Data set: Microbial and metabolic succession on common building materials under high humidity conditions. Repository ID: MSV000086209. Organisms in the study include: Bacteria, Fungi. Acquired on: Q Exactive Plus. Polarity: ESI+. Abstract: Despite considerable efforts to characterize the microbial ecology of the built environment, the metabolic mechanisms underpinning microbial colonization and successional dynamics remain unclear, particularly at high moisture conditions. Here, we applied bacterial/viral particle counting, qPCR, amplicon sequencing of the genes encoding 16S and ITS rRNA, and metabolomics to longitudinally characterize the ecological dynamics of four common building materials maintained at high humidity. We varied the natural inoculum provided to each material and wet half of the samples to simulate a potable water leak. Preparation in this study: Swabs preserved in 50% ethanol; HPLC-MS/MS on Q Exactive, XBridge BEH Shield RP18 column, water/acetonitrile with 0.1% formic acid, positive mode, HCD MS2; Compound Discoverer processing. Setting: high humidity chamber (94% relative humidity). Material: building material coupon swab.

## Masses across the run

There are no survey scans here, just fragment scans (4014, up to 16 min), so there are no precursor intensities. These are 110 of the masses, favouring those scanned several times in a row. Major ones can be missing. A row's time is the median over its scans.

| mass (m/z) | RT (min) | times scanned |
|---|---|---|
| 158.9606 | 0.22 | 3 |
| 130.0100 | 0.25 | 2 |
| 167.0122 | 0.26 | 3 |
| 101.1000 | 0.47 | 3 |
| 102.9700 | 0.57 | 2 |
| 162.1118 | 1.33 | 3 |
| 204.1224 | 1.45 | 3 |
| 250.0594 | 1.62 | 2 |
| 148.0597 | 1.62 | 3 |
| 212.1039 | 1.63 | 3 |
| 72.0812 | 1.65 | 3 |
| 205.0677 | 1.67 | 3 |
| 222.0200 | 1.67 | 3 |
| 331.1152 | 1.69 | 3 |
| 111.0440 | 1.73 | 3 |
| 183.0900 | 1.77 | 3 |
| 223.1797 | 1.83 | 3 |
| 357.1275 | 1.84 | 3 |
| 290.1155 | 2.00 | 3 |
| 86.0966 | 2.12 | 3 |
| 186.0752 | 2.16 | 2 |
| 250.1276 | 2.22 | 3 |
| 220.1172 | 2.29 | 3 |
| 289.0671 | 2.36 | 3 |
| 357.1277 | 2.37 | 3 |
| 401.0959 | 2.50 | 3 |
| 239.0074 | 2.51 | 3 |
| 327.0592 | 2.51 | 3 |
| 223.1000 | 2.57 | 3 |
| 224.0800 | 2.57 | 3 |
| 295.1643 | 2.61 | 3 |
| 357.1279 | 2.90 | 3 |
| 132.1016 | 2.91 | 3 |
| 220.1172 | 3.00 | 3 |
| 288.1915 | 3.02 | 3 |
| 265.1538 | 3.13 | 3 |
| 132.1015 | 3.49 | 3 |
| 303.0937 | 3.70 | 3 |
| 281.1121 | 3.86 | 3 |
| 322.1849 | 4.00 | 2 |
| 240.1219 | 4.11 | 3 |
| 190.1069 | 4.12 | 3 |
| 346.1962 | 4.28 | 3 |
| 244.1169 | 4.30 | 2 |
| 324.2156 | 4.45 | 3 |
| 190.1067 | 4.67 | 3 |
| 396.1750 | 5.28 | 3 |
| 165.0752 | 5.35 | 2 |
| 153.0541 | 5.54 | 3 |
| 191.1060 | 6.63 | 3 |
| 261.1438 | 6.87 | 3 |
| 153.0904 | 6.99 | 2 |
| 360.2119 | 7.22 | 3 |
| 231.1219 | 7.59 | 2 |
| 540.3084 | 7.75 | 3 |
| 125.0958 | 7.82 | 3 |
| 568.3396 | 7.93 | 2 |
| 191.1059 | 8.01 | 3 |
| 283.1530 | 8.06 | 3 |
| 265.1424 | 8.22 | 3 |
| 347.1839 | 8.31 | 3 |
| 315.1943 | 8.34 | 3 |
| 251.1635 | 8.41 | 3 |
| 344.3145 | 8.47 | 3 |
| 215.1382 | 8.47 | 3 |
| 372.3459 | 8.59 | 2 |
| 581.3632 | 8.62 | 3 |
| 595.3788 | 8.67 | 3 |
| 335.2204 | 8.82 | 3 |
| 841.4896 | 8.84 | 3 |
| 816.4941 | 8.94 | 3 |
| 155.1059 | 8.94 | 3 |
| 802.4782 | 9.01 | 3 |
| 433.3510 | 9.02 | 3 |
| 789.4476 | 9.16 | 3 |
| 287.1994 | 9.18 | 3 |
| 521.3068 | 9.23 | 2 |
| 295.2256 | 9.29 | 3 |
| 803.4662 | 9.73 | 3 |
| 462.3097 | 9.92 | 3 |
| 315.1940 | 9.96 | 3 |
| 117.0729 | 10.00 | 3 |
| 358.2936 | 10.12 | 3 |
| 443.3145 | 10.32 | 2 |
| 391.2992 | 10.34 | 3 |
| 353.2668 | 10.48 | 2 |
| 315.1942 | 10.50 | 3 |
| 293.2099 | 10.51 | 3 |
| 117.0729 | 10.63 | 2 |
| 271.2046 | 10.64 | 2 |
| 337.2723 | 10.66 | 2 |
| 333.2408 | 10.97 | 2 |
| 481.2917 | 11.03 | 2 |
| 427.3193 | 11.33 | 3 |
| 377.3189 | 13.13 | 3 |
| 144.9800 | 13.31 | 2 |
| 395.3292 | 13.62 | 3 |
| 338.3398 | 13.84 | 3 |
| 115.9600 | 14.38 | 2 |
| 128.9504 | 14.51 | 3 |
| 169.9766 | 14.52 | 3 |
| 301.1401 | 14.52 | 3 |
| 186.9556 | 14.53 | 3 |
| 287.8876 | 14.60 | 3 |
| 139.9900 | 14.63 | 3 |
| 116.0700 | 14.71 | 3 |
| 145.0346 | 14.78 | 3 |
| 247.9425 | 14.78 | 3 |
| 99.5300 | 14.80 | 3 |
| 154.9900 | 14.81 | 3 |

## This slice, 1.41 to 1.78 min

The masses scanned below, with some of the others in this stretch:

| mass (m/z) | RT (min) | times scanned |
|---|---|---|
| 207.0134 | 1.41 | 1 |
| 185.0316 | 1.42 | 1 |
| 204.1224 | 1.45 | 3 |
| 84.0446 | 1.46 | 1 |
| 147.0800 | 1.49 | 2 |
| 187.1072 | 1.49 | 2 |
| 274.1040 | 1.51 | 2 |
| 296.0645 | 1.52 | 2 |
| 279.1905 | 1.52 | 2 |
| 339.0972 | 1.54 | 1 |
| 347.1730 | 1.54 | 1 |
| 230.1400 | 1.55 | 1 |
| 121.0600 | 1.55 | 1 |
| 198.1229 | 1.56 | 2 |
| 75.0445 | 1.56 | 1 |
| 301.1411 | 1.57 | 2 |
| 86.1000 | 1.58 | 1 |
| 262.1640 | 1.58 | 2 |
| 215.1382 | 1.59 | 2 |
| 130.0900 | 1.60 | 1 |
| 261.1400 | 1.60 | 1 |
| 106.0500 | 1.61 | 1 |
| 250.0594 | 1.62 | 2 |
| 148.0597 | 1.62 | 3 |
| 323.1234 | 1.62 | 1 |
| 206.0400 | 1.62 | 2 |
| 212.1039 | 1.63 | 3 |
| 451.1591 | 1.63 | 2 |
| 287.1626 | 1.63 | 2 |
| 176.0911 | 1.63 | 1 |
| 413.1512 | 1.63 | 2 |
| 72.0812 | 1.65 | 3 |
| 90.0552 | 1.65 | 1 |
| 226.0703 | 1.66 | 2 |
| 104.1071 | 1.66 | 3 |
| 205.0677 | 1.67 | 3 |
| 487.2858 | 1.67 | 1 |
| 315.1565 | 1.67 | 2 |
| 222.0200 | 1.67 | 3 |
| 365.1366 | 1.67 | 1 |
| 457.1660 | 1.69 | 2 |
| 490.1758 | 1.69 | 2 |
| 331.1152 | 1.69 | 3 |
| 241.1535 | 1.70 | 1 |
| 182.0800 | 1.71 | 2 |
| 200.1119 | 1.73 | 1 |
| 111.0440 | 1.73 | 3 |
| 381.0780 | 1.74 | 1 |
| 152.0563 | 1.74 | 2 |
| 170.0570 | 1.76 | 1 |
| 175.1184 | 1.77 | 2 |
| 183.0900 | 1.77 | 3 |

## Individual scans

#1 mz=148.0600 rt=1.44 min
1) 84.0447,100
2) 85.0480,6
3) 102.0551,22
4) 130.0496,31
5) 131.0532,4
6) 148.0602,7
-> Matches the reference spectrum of glutamic acid. Formula C5H9NO4, ion [M+H]+, structure OC(=O)C(N)CCC(=O)O.
Assigned peaks: 84.0447 C4H6NO+; 102.0551 C4H8NO2+; 130.0496 C5H8NO3+; 148.0602 C5H10NO4+ precursor

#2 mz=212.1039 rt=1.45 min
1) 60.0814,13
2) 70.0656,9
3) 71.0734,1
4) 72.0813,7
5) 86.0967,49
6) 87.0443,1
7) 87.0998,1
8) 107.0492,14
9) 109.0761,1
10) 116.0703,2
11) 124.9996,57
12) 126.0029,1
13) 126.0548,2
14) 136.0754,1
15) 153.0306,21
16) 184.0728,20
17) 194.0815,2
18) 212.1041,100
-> [M]+ of C7H19NO4P, probably 2-[ethoxy(hydroxy)phosphoryl]oxyethyl-trimethylazanium, CCOP(=O)(O)OCC[N+](C)(C)C. (p = 0.77).
Assigned peaks: 60.0814 C3H10N+ protonated trimethylamine; 70.0656 C4H8N+; 72.0813 C4H10N+; 86.0967 C5H12N+; 107.0492 C7H7O+; 124.9996 C2H6O4P+; 153.0306 C4H10O4P+ from *CCOP(=O)(O)OCC; 184.0728 C5H15NO4P+ phosphocholine head group; 212.1041 C7H19NO4P+ precursor
Possible structures for C7H19NO4P [M]+ (probability): 2-[ethoxy(hydroxy)phosphoryl]oxyethyl-trimethylazanium, CCOP(=O)(O)OCC[N+](C)(C)C (0.77); not listed (0.23)

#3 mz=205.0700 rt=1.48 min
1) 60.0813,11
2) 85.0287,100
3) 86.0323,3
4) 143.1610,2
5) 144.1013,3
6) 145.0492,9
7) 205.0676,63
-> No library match. Formula: undetermined. Low-mass fragments fit 85.0287 C4H5O2+.

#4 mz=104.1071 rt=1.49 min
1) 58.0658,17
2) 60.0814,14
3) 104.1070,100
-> Composition C5H14NO+; not identified further. (p = 1.00). Class: Organonitrogen compounds. May be an in-source fragment.
Assigned peaks: 58.0658 C3H8N+; 60.0814 C3H10N+; 104.1070 C5H14NO+ precursor

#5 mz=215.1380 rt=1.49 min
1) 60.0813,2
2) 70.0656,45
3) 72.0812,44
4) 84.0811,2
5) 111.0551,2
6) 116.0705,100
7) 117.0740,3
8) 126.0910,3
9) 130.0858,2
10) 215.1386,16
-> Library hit: Valylproline; C10H18N2O3; [M+H]+; CC(C)C(N)C(=O)N1CCCC1C(=O)O.
Assigned peaks: 70.0656 C4H8N+ pyrrolinium (proline/pyrrolidine immonium); 72.0812 C4H10N+ valine immonium; 84.0811 C5H10N+; 116.0705 C5H10NO2+ from *N1CCCC1C(=O)O; 130.0858 C6H12NO2+; 215.1386 C10H19N2O3+ precursor

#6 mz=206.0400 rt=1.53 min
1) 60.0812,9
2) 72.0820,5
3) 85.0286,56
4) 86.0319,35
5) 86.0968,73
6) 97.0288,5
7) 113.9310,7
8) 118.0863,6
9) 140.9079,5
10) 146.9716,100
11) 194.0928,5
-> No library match. Formula: undetermined.

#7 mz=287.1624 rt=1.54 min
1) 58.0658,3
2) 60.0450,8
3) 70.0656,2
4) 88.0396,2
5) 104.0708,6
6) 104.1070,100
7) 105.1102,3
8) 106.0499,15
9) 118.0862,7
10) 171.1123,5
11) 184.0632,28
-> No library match. Formula: undetermined. Low-mass fragments fit 104.1070 C5H14NO+, 60.0450 C2H6NO+.

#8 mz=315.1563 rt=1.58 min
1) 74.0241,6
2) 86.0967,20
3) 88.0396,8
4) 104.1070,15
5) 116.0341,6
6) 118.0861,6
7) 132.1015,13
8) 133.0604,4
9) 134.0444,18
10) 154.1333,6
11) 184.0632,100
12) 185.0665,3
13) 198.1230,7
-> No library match. Formula: undetermined. Low-mass fragments fit 154.1333 C8H16N3+, 132.1015 C6H14NO2+, 118.0861 C5H12NO2+, 116.0341 C4H6NO3+, 104.1070 C5H14NO+, 88.0396 C3H6NO2+, 86.0967 C5H12N+, 74.0241 C2H4NO2+.

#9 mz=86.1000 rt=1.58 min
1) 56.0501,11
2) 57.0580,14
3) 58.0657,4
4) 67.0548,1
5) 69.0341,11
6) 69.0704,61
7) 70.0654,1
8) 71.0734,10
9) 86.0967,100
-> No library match. Formula: undetermined.

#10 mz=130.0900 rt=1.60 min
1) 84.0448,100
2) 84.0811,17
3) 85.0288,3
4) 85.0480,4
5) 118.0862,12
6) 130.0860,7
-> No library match. Formula: undetermined.

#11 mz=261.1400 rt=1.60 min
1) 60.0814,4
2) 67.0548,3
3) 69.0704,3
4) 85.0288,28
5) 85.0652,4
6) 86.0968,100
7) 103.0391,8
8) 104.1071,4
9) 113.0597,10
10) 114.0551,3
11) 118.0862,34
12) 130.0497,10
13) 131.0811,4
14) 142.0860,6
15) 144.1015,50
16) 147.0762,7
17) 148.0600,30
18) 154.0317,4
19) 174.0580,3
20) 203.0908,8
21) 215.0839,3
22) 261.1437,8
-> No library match. Formula: undetermined. Low-mass fragments fit 118.0862 C5H12NO2+, 86.0968 C5H12N+.

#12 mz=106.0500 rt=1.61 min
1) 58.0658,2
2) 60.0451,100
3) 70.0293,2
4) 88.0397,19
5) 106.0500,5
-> Best structure, with high confidence: SERINE, NC(CO)C(=O)O (C3H7NO3, [M+H]+). (p = 0.92).
Assigned peaks: 60.0451 C2H6NO+; 88.0397 C3H6NO2+; 106.0500 C3H8NO3+ precursor
Possible structures for C3H7NO3 [M+H]+ (probability): SERINE, NC(CO)C(=O)O (0.92); not listed (0.08)

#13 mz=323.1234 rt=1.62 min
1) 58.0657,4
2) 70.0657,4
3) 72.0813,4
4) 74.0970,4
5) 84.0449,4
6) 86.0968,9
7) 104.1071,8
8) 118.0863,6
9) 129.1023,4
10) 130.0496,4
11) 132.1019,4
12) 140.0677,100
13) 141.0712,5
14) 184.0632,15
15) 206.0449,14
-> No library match. Formula: undetermined. Low-mass fragments fit 118.0863 C5H12NO2+, 104.1071 C5H14NO+, 86.0968 C5H12N+.

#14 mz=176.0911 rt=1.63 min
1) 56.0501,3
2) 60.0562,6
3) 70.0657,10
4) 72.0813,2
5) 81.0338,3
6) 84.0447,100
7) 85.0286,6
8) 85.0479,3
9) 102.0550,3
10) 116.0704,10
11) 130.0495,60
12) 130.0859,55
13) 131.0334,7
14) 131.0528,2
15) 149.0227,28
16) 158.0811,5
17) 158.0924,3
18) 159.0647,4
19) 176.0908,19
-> [M+H]+ of C7H13NO4, probably Poly(gamma-ethyl L-glutamate), CCOC(=O)CCC(N)C(=O)O. (p = 0.75).
Assigned peaks: 70.0657 C4H8N+; 84.0447 C4H6NO+; 85.0286 C4H5O2+; 116.0704 C5H10NO2+; 130.0495 C5H8NO3+; 130.0859 C6H12NO2+; 131.0334 C5H7O4+; 158.0811 C7H12NO3+; 159.0647 C7H11O4+; 176.0908 C7H14NO4+ precursor
Possible structures for C7H13NO4 [M+H]+ (probability): Poly(gamma-ethyl L-glutamate), CCOC(=O)CCC(N)C(=O)O (0.75); not listed (0.25)

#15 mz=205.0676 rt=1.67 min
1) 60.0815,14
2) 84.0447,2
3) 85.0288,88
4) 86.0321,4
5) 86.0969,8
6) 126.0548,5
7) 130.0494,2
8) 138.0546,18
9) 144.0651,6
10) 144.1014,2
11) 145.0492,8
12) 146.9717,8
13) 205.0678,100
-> Likely Mannitol, OCC(O)C(O)C(O)C(O)CO or a close isomer (C6H14O6, [M+Na]+). (p = 0.88).
Assigned peaks: 85.0288 C4H5O2+; 145.0492 C6H9O4+; 205.0678 C6H14NaO6+ precursor

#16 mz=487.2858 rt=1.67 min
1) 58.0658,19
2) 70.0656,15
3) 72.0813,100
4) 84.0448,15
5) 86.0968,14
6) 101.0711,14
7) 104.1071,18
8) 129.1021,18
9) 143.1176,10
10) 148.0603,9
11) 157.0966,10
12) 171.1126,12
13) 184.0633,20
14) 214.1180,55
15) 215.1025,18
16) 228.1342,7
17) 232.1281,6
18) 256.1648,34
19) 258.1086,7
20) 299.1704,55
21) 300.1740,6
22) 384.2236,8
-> Best ion formula, uncertain: C21H39N6O7+. (p = 0.65).
Assigned peaks: 58.0658 C3H8N+; 70.0656 C4H8N+; 72.0813 C4H10N+; 84.0448 C4H6NO+; 86.0968 C5H12N+; 101.0711 C4H9N2O+; 104.1071 C5H14NO+; 129.1021 C6H13N2O+; 143.1176 C7H15N2O+; 148.0603 C5H10NO4+; 157.0966 C7H13N2O2+; 171.1126 C8H15N2O2+; 184.0633 C11H8N2O+•; 214.1180 C9H16N3O3+; 215.1025 C9H15N2O4+; 228.1342 C10H18N3O3+; 232.1281 C9H18N3O4+; 256.1648 C12H22N3O3+; 258.1086 C10H16N3O5+; 299.1704 C13H23N4O4+; 384.2236 C17H30N5O5+

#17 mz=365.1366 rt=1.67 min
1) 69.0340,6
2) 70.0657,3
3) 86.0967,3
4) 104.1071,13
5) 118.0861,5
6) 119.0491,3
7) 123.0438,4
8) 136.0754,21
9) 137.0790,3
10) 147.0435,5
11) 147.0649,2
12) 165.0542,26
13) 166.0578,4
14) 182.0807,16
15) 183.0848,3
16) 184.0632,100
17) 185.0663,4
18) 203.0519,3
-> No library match. Candidate ion formulas, none certain: C14H25N2O7S+ 0.25. Low-mass fragments fit 136.0754 C8H10NO+, 118.0861 C5H12NO2+, 104.1071 C5H14NO+, 69.0340 C4H5O+.

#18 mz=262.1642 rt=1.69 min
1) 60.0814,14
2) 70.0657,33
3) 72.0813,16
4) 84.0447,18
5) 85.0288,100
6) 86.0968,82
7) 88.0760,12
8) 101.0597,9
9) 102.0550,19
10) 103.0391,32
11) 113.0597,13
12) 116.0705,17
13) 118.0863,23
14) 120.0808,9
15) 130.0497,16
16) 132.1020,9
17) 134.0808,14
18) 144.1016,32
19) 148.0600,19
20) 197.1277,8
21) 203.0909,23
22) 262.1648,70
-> CAR 5:0;O, C12H23NO5, [M+H]+; acylcarnitine by its class-specific fragments.
Assigned peaks: 60.0814 C3H10N+; 70.0657 C4H8N+; 72.0813 C4H10N+; 84.0447 C4H6NO+; 85.0288 C4H5O2+; 86.0968 C5H12N+; 88.0760 C4H10NO+; 101.0597 C5H9O2+; 102.0550 C4H8NO2+; 103.0391 C4H7O3+; 113.0597 C6H9O2+; 116.0705 C5H10NO2+; 118.0863 C5H12NO2+; 120.0808 C8H10N+; 130.0497 C5H8NO3+; 132.1020 C6H14NO2+; 134.0808 C5H12NO3+; 144.1016 C7H14NO2+; 148.0600 C5H10NO4+; 203.0909 C9H15O5+; 262.1648 C12H24NO5+ precursor

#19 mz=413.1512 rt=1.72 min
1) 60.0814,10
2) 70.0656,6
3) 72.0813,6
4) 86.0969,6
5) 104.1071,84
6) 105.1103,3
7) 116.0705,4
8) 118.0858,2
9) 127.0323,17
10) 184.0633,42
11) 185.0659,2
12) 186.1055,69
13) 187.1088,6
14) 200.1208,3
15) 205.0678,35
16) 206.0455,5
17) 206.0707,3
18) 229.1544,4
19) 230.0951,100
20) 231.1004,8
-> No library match. Formula: undetermined. Low-mass fragments fit 104.1071 C5H14NO+, 86.0969 C5H12N+, 72.0813 C4H10N+, 70.0656 C4H8N+, 60.0814 C3H10N+.

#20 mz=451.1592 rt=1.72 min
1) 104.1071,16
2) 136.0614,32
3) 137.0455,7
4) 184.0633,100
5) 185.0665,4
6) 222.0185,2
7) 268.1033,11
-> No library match. Formula: undetermined. Low-mass fragments fit 137.0455 C5H5N4O+, 136.0614 C5H6N5+, 104.1071 C5H14NO+.

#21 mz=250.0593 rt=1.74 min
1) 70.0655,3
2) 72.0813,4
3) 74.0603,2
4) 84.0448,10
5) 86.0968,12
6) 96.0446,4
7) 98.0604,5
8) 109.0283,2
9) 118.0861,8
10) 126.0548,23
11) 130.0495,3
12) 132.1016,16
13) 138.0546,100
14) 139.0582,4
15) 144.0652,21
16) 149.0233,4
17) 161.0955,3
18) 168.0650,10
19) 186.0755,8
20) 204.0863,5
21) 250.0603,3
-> Composition C7H18KNO4P+; not identified further. This ion alone may not settle the call.

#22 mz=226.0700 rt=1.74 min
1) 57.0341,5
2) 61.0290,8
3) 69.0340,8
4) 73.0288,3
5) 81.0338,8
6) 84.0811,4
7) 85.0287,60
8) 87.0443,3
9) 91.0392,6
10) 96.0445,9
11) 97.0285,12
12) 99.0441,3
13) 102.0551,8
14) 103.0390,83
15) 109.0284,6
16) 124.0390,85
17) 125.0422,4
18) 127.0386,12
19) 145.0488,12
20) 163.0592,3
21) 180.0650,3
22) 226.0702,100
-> Composition C10H12NO5+; not identified further. (p = 0.98).
Assigned peaks: 57.0341 C3H5O+; 61.0290 C2H5O2+; 69.0340 C4H5O+; 73.0288 C3H5O2+; 81.0338 C5H5O+; 85.0287 C4H5O2+; 91.0392 C3H7O3+; 96.0445 C5H6NO+; 97.0285 C5H5O2+; 99.0441 C5H7O2+; 102.0551 C4H8NO2+; 103.0390 C4H7O3+; 109.0284 C6H5O2+; 124.0390 C6H6NO2+; 127.0386 C6H7O3+; 145.0488 C6H9O4+; 226.0702 C10H12NO5+ precursor

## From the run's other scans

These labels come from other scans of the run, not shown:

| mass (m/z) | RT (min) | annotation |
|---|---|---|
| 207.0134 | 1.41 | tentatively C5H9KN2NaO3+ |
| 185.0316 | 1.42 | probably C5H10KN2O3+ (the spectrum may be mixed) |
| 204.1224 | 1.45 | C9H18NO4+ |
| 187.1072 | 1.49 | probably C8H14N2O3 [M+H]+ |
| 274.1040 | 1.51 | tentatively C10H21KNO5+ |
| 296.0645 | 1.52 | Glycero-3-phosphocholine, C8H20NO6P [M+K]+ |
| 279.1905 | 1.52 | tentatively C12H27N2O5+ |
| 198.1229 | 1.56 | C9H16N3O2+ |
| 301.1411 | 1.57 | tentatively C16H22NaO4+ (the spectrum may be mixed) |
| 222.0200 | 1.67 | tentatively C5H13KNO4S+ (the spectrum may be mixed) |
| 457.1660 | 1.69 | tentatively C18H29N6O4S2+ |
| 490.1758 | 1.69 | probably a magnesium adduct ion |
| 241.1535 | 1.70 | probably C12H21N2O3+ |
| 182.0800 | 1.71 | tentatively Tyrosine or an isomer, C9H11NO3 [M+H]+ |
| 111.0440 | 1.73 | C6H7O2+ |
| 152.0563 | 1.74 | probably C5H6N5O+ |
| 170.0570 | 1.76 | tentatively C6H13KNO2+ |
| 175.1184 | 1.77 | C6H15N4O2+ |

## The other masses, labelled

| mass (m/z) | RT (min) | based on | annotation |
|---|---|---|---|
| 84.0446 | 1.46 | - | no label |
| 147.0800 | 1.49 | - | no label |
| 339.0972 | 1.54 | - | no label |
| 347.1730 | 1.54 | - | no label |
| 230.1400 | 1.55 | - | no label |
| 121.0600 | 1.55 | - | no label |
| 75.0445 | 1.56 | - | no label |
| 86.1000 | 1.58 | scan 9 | no label |
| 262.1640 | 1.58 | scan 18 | CAR 5:0;O, C12H23NO5 [M+H]+ |
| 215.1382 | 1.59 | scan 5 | putatively Valylproline, C10H18N2O3 [M+H]+ |
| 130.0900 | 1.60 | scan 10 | no label |
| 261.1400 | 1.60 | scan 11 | no label |
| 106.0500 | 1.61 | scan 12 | SERINE, C3H7NO3 [M+H]+ |
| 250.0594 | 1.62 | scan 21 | probably C7H18KNO4P+ |
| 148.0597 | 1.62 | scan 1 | putatively glutamic acid, C5H9NO4 [M+H]+ |
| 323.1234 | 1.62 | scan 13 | no label |
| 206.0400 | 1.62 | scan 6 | no label |
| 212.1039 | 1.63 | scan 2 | likely 2-[ethoxy(hydroxy)phosphoryl]oxyethyl-trimethylazanium, C7H19NO4P [M]+ |
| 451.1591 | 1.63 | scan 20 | no label |
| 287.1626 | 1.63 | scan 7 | no label |
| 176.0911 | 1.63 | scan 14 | likely Poly(gamma-ethyl L-glutamate), C7H13NO4 [M+H]+ |
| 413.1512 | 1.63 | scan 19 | no label |
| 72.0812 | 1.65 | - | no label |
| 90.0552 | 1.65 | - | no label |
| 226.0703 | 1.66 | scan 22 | C10H12NO5+ |
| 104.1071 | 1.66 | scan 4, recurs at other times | C5H14NO+ (perhaps background, or a peak's tail) |
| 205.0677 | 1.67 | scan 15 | likely Mannitol or an isomer, C6H14O6 [M+Na]+ |
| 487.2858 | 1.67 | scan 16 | tentatively C21H39N6O7+ |
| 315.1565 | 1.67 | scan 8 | no label |
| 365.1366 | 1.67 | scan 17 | no label |
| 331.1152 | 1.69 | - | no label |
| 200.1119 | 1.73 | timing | probably [M+NH4]+ of the molecule that gives 205.0677 (likely Mannitol or an isomer) |
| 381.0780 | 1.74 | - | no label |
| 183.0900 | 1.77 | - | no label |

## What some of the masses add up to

- At 1.67 min, 2 masses probably come from one molecule, likely Mannitol or an isomer (C6H14O6): 205.0677 [M+Na]+ and 200.1119 [M+NH4]+.